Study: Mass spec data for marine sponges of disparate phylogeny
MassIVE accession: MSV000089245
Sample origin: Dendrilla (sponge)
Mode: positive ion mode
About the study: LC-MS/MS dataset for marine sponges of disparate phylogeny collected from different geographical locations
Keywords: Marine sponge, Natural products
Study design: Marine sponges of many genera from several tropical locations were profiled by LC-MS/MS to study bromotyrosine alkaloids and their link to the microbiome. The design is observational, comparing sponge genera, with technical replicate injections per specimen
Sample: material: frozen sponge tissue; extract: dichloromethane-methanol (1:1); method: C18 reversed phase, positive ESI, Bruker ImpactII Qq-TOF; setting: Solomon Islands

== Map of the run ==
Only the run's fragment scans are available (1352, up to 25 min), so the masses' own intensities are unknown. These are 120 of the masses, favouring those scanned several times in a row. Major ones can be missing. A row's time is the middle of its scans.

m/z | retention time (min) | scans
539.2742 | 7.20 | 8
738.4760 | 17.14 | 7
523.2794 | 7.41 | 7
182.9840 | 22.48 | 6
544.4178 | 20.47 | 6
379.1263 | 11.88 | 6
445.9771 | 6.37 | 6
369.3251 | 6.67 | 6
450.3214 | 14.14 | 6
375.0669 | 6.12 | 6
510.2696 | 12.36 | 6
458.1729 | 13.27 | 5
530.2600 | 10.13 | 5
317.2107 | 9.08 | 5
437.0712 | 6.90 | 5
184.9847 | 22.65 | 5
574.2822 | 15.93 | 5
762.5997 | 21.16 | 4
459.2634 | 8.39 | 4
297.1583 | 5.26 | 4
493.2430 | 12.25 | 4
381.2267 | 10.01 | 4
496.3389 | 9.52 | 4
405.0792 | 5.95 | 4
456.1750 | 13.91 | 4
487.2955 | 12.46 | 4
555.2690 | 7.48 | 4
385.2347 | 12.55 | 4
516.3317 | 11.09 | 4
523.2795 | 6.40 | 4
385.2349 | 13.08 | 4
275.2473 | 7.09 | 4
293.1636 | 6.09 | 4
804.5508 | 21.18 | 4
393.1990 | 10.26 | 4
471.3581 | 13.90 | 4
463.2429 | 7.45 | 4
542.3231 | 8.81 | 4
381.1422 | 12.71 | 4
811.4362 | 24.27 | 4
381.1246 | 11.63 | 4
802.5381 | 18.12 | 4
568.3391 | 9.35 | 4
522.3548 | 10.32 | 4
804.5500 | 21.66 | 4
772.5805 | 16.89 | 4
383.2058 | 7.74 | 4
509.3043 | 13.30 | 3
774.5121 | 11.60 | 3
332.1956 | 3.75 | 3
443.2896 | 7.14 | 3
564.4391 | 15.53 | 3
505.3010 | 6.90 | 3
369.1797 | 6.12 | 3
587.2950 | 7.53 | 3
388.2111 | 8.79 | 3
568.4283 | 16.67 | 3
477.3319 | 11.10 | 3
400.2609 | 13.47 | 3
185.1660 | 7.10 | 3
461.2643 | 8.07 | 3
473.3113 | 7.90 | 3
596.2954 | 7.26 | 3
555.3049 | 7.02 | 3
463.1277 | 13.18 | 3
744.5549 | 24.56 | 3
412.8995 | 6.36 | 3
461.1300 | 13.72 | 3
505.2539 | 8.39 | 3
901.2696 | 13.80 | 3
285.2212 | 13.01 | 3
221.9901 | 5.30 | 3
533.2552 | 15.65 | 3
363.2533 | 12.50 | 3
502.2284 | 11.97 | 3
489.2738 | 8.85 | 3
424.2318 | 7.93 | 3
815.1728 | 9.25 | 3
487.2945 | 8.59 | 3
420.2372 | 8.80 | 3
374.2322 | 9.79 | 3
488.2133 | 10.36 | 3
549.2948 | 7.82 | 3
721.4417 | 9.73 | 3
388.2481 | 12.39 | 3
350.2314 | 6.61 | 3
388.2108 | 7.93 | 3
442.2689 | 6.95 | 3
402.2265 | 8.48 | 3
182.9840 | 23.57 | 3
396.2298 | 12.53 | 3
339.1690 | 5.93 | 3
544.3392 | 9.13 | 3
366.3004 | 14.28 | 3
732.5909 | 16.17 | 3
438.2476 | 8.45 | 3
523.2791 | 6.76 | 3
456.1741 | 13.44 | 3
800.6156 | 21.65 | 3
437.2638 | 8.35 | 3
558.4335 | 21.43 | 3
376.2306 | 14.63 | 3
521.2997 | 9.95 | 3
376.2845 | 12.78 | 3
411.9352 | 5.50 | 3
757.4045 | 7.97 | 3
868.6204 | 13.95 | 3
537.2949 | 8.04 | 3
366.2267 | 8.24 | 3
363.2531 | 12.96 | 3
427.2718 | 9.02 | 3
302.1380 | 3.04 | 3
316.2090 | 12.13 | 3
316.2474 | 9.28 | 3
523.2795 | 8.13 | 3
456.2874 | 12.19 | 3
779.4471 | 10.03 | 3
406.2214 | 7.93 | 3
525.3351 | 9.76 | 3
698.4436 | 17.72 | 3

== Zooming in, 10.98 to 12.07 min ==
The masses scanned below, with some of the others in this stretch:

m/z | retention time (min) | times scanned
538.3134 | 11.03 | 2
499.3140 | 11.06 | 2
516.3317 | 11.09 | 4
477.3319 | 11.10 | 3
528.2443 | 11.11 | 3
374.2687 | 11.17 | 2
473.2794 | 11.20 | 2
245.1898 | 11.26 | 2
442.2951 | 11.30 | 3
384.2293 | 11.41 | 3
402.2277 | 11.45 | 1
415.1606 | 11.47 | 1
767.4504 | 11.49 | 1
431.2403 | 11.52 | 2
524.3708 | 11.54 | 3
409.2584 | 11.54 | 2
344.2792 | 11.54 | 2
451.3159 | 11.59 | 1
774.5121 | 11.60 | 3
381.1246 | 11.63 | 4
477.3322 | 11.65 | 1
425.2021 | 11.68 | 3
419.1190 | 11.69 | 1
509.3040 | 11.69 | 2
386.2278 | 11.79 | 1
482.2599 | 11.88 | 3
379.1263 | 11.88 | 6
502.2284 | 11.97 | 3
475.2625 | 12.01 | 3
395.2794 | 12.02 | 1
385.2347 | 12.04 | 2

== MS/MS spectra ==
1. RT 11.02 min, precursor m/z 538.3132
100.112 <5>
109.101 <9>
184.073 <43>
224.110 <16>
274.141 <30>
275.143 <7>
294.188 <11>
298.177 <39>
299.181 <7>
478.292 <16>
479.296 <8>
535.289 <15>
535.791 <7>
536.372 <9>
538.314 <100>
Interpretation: Losses from the precursor: C2H4O2 to 478.292. Fragments with one fitting formula: 109.101 C8H13+, 100.112 C6H14N+. Formula: undetermined. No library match.

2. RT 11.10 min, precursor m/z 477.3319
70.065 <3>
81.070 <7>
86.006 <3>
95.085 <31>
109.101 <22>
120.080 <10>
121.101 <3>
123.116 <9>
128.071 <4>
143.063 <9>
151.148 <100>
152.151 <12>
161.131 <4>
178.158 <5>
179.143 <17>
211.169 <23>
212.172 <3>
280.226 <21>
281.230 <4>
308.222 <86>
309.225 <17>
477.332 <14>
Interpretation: Fragments with one fitting formula: 151.148 C11H19+, 123.116 C9H15+, 120.080 C8H10N+, 109.101 C8H13+, 95.085 C7H11+, 81.070 C6H9+. Formula: undetermined. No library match.

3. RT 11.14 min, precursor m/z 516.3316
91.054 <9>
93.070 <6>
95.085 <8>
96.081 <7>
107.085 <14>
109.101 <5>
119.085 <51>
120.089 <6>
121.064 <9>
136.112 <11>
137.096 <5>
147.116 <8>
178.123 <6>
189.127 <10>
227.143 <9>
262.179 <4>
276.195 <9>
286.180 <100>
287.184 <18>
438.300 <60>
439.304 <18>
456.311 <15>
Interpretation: Ion formula C30H46NO6+; adduct and structure open. Confidence 0.96.
Assigned peaks:
  456.311 C28H42NO4+ loss of C2H4O2
  438.300 C28H40NO3+ loss of C2H6O3
  286.180 C18H24NO2+
  276.195 C17H26NO2+
  262.179 C16H24NO2+
  227.143 C16H19O+
  189.127 C13H17O+
  178.123 C11H16NO+
  147.116 C11H15+
  137.096 C9H13O+
  136.112 C9H14N+
  121.064 C8H9O+
  119.085 C9H11+
  109.101 C8H13+
  107.085 C8H11+
  96.081 C6H10N+
  95.085 C7H11+
  93.070 C7H9+
  91.054 C7H7+

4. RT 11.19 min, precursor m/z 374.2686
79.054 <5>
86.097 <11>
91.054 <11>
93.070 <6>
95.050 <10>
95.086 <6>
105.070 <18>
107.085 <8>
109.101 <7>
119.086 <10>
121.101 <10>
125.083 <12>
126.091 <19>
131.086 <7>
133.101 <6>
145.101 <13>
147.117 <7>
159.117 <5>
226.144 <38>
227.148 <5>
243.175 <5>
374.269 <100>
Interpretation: Likely formula C23H35NO3 ([M+H]+, ion C23H36NO3+). Confidence 0.84.
Assigned peaks:
  374.269 precursor
  243.175 C17H23O+ loss of C6H13NO2
  226.144 C12H20NO3+ loss of C11H16
  159.117 C12H15+
  147.117 C11H15+
  145.101 C11H13+
  133.101 C10H13+
  131.086 C10H11+
  126.091 C7H12NO+
  121.101 C9H13+
  119.086 C9H11+
  109.101 C8H13+
  107.085 C8H11+
  105.070 C8H9+
  95.086 C7H11+
  95.050 C6H7O+
  93.070 C7H9+
  91.054 C7H7+
  86.097 C5H12N+
  79.054 C6H7+

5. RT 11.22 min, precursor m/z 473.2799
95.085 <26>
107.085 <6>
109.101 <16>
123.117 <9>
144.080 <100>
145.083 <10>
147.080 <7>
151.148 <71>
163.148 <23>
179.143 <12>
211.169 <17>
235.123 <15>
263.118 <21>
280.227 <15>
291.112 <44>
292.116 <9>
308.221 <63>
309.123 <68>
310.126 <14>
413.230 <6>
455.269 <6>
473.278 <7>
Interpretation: Formula candidates: C30H37N2O3+, score 0.85. Top candidate: [M+H]+ of C30H36N2O3. Under C30H37N2O3+: peaks explained: 455.269 C30H35N2O2+, 309.123 C18H17N2O3+, 308.221 C18H30NO3+, 291.112 C18H15N2O2+, 280.227 C17H30NO2+, 263.118 C17H15N2O+, 235.123 C16H15N2+, 211.169 C13H23O2+, 179.143 C12H19O+, 163.148 C12H19+, 151.148 C11H19+, 147.080 C10H11O+, 144.080 C10H10N+, 123.117 C9H15+, 109.101 C8H13+, 107.085 C8H11+, 95.085 C7H11+. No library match.

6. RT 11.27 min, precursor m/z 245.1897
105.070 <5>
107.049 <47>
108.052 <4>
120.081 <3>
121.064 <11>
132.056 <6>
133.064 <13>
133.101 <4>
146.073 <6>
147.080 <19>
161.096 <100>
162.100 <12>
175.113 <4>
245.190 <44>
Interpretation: Ion formula C17H25O+; adduct and structure open. Confidence 0.99.
Assigned peaks:
  245.190 precursor
  161.096 C11H13O+ loss of C6H12
  147.080 C10H11O+ loss of C7H14
  133.101 C10H13+ loss of C7H12O
  133.064 C9H9O+ loss of C8H16
  121.064 C8H9O+ loss of C9H16
  107.049 C7H7O+ loss of C10H18
  105.070 C8H9+ loss of C9H16O

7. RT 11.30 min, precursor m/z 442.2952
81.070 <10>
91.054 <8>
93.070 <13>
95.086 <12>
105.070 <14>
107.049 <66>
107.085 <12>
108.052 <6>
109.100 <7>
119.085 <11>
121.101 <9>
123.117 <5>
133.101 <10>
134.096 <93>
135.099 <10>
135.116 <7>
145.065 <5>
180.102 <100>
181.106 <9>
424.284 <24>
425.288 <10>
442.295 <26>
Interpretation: Ion formula C27H40NO4+; adduct and structure open. Confidence 1.00. Likely class: Macrolide lactams.
Assigned peaks:
  442.295 precursor
  424.284 C27H38NO3+ loss of H2O
  180.102 C10H14NO2+
  145.065 C10H9O+
  135.116 C10H15+
  134.096 C9H12N+
  133.101 C10H13+
  123.117 C9H15+
  121.101 C9H13+
  119.085 C9H11+
  109.100 C8H13+
  107.085 C8H11+
  107.049 C7H7O+
  105.070 C8H9+
  95.086 C7H11+
  93.070 C7H9+
  91.054 C7H7+
  81.070 C6H9+

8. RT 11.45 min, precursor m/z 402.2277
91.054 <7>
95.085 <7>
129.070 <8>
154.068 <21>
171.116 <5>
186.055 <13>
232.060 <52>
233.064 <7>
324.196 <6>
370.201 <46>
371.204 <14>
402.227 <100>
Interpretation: Likely formula C23H31NO5 ([M+H]+, ion C23H32NO5+). Confidence 0.86.
Assigned peaks:
  402.227 precursor
  370.201 C22H28NO4+ loss of CH4O
  324.196 C21H26NO2+ loss of C2H6O3
  232.060 C12H10NO4+ loss of C11H22O
  186.055 C11H8NO2+
  171.116 C13H15+
  129.070 C10H9+
  95.085 C7H11+
  91.054 C7H7+

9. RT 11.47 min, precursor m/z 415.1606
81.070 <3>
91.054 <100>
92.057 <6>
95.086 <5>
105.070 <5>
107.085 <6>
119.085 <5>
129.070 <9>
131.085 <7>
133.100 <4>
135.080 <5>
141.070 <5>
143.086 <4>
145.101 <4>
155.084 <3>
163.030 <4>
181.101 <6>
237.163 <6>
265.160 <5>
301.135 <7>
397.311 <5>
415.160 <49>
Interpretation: Losses from the precursor: C12H20O10 to 91.054. Fragments with one fitting formula: 141.070 C11H9+, 131.085 C10H11+, 129.070 C10H9+, 119.085 C9H11+, 105.070 C8H9+, 91.054 C7H7+. Formula: undetermined. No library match.

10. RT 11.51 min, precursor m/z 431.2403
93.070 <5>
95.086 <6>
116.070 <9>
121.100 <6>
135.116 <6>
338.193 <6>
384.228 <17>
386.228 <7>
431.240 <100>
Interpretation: Likely formula C23H36O6 ([M+Na]+, ion C23H36NaO6+). Another ion of the same compound would help confirm this. Confidence 0.90.
Assigned peaks:
  431.240 precursor
  135.116 C10H15+
  121.100 C9H13+
  95.086 C7H11+
  93.070 C7H9+

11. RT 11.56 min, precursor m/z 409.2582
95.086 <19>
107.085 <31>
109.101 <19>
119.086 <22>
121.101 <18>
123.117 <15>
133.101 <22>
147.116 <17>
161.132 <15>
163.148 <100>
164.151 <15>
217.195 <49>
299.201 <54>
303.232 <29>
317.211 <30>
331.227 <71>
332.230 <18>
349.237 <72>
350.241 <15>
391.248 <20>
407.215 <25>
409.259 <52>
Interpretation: Comes out with scan 10, and together they fit one molecule, C23H36O6, as [M+Na]+ there and [M+H]+ here. That would make the ion C23H37O6+.
Assigned peaks:
  409.259 precursor
  391.248 C23H35O5+ loss of H2O
  349.237 C21H33O4+ loss of C2H4O2
  331.227 C21H31O3+ loss of C2H6O3
  317.211 C20H29O3+ loss of C3H8O3
  303.232 C20H31O2+ loss of C3H6O4
  299.201 C20H27O2+
  217.195 C16H25+ loss of C7H12O6
  163.148 C12H19+
  161.132 C12H17+
  147.116 C11H15+
  133.101 C10H13+
  123.117 C9H15+
  121.101 C9H13+
  119.086 C9H11+
  109.101 C8H13+
  107.085 C8H11+
  95.086 C7H11+

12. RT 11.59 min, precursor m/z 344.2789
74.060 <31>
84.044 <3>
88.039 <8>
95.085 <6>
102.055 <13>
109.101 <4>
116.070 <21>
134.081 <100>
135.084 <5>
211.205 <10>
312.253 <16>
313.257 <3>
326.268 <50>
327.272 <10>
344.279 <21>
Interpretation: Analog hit: a known compound | CCCCCCCCCCCCCC(=O)NC(CCO)C(=O)O | [M+H]+ | delta +14.0157 | +CH2. Formula C19H37NO4, [M+H]+. Most simply one more CH2 (methylated form or homolog), position undetermined. The link is tentative.
Assigned peaks:
  344.279 precursor
  326.268 C19H36NO3+ loss of H2O
  312.253 C18H34NO3+ loss of CH4O
  211.205 C14H27O+ loss of C5H11NO3
  134.081 C5H12NO3+
  116.070 C5H10NO2+
  109.101 C8H13+
  102.055 C4H8NO2+
  95.085 C7H11+
  88.039 C3H6NO2+
  84.044 C4H6NO+
  74.060 C3H8NO+

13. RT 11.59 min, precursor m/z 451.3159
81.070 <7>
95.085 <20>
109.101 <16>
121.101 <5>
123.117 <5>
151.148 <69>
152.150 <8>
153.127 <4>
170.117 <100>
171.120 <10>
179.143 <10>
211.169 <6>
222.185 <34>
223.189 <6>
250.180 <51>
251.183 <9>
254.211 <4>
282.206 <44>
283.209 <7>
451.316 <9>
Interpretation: Ion formula probably C25H43N2O5+. Confidence 0.59.
Assigned peaks:
  451.316 precursor
  282.206 C16H28NO3+ loss of C9H15NO2
  254.211 C15H28NO2+ loss of C10H15NO3
  250.180 C15H24NO2+
  222.185 C14H24NO+
  211.169 C13H23O2+
  179.143 C12H19O+
  170.117 C9H16NO2+
  153.127 C10H17O+
  151.148 C11H19+
  123.117 C9H15+
  121.101 C9H13+
  109.101 C8H13+
  95.085 C7H11+
  81.070 C6H9+

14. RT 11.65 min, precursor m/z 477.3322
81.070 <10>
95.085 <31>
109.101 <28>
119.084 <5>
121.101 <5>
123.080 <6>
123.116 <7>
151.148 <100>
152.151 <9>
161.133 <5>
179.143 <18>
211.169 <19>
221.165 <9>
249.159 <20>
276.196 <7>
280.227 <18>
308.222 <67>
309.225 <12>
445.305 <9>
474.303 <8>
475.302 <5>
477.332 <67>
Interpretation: Fragments with one fitting formula: 151.148 C11H19+, 123.116 C9H15+, 109.101 C8H13+, 95.085 C7H11+, 81.070 C6H9+. Formula candidates: C27H45N2O5+, score 0.36. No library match.

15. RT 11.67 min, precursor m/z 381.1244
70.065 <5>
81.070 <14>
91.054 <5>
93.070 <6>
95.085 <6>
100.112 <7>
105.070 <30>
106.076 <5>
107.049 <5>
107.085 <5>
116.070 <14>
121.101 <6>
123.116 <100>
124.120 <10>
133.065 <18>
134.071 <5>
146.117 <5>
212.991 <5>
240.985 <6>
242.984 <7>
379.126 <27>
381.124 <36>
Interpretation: Fragments with one fitting formula: 123.116 C9H15+, 121.101 C9H13+, 116.070 C5H10NO2+, 105.070 C8H9+, 100.112 C6H14N+, 95.085 C7H11+, 93.070 C7H9+, 81.070 C6H9+, 70.065 C4H8N+. Formula candidates: C12H21N4O10+, score 0.09. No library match.

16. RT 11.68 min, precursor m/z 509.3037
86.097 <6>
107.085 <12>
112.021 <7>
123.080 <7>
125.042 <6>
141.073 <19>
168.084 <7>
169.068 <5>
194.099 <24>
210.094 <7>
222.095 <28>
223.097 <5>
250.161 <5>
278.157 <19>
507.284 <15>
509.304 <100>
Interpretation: Fragments with one fitting formula: 107.085 C8H11+, 86.097 C5H12N+. Formula candidates: C27H45N2O5S+, score 0.25. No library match.

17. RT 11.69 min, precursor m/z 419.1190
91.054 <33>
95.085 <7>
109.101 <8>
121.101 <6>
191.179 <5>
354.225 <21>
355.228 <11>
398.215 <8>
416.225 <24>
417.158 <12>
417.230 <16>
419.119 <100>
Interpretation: Fragments with one fitting formula: 121.101 C9H13+, 95.085 C7H11+, 91.054 C7H7+. Formula: undetermined. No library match.

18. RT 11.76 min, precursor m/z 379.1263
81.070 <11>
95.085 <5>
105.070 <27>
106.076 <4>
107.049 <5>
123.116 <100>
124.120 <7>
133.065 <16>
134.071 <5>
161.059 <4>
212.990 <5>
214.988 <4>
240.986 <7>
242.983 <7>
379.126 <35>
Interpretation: Fragments with one fitting formula: 123.116 C9H15+, 105.070 C8H9+, 81.070 C6H9+. Formula: undetermined. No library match.

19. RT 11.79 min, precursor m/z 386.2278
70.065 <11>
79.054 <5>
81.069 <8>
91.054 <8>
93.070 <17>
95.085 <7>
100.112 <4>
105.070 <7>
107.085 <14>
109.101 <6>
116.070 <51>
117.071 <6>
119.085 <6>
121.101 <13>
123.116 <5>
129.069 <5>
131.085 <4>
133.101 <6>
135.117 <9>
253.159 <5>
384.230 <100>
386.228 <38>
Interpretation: Fragments with one fitting formula: 135.117 C10H15+, 133.101 C10H13+, 121.101 C9H13+, 119.085 C9H11+, 116.070 C5H10NO2+, 109.101 C8H13+, 107.085 C8H11+, 105.070 C8H9+, 95.085 C7H11+, 93.070 C7H9+, 91.054 C7H7+, 81.069 C6H9+, 79.054 C6H7+, 70.065 C4H8N+. Formula: undetermined. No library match.

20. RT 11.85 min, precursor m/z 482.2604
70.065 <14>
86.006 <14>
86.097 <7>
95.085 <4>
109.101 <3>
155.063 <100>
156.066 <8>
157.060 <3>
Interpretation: Fragments with one fitting formula: 86.097 C5H12N+, 70.065 C4H8N+. Formula: undetermined. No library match.

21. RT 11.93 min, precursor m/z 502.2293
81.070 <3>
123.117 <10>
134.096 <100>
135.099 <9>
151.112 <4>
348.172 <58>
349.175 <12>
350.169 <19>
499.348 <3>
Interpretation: Fragments with one fitting formula: 134.096 C9H12N+, 123.117 C9H15+. Formula: undetermined. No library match.

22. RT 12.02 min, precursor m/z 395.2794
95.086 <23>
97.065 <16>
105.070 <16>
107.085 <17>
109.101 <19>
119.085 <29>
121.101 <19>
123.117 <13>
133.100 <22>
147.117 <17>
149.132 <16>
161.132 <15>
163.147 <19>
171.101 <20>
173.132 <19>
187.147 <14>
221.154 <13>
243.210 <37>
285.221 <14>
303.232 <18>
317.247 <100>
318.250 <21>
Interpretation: Likely formula C23H38O5 ([M+H]+, ion C23H39O5+). Confidence 0.99. Likely class: Prenol lipids.
Assigned peaks:
  317.247 C21H33O2+ loss of C2H6O3
  303.232 C20H31O2+ loss of C3H8O3
  285.221 C20H29O+
  243.210 C18H27+ loss of C5H12O5
  221.154 C14H21O2+ loss of C9H18O3
  187.147 C14H19+
  173.132 C13H17+
  171.101 C9H15O3+
  163.147 C12H19+
  161.132 C12H17+
  149.132 C11H17+
  147.117 C11H15+
  133.100 C10H13+
  123.117 C9H15+
  121.101 C9H13+
  119.085 C9H11+
  109.101 C8H13+
  107.085 C8H11+
  105.070 C8H9+
  97.065 C6H9O+
  95.086 C7H11+

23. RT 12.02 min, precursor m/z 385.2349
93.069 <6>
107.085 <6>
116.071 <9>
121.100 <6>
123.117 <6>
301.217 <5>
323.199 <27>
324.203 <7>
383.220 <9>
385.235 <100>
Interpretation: Likely formula C22H34O4 ([M+Na]+, ion C22H34NaO4+). Confidence 0.98. Likely class: Prenol lipids.
Assigned peaks:
  385.235 precursor
  301.217 C20H29O2+ loss of C2H5NaO2
  123.117 C9H15+
  121.100 C9H13+
  107.085 C8H11+
  93.069 C7H9+

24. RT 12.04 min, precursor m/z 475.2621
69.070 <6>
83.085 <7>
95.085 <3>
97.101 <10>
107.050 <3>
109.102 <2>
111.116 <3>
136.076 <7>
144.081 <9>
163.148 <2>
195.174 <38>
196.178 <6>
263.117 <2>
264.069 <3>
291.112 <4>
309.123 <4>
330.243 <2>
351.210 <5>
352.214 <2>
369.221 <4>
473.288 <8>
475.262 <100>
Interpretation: Fragments with one fitting formula: 163.148 C12H19+, 144.081 C10H10N+, 111.116 C8H15+, 109.102 C8H13+, 107.050 C7H7O+, 97.101 C7H13+, 95.085 C7H11+, 83.085 C6H11+, 69.070 C5H9+. Formula: undetermined. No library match.

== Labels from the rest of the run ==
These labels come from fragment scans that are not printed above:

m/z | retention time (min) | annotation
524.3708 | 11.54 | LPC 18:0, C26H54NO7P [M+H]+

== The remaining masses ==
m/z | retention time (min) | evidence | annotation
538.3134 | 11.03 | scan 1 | unknown
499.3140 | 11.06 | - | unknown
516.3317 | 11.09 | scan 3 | C30H46NO6+
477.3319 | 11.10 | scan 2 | unknown
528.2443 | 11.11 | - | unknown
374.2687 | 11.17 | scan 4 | probably C23H35NO3 [M+H]+
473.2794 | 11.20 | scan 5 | unknown
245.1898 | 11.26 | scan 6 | C17H25O+
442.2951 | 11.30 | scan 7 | C27H40NO4+
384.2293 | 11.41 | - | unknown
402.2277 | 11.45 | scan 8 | probably C23H31NO5 [M+H]+
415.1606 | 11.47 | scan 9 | unknown
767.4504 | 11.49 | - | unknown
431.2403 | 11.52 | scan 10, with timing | probably [M+Na]+ of the molecule that gives 409.2584 (C23H36O6)
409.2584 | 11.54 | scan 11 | probably C23H36O6 [M+H]+
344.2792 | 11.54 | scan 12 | probably C19H37NO4 [M+H]+
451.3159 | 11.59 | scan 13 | tentatively C25H43N2O5+
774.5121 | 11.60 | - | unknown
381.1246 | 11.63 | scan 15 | unknown
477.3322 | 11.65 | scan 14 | unknown
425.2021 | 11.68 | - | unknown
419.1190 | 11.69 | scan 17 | unknown
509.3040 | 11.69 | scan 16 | unknown
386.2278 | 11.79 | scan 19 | unknown
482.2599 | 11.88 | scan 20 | unknown
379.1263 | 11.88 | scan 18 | unknown
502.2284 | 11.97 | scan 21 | unknown
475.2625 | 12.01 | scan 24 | unknown
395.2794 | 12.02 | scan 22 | probably C23H38O5 [M+H]+
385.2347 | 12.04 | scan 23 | probably C22H34O4 [M+Na]+

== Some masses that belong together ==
- At 11.54 min, 2 masses probably come from one molecule, C23H36O6: 409.2584 [M+H]+ and 431.2403 [M+Na]+.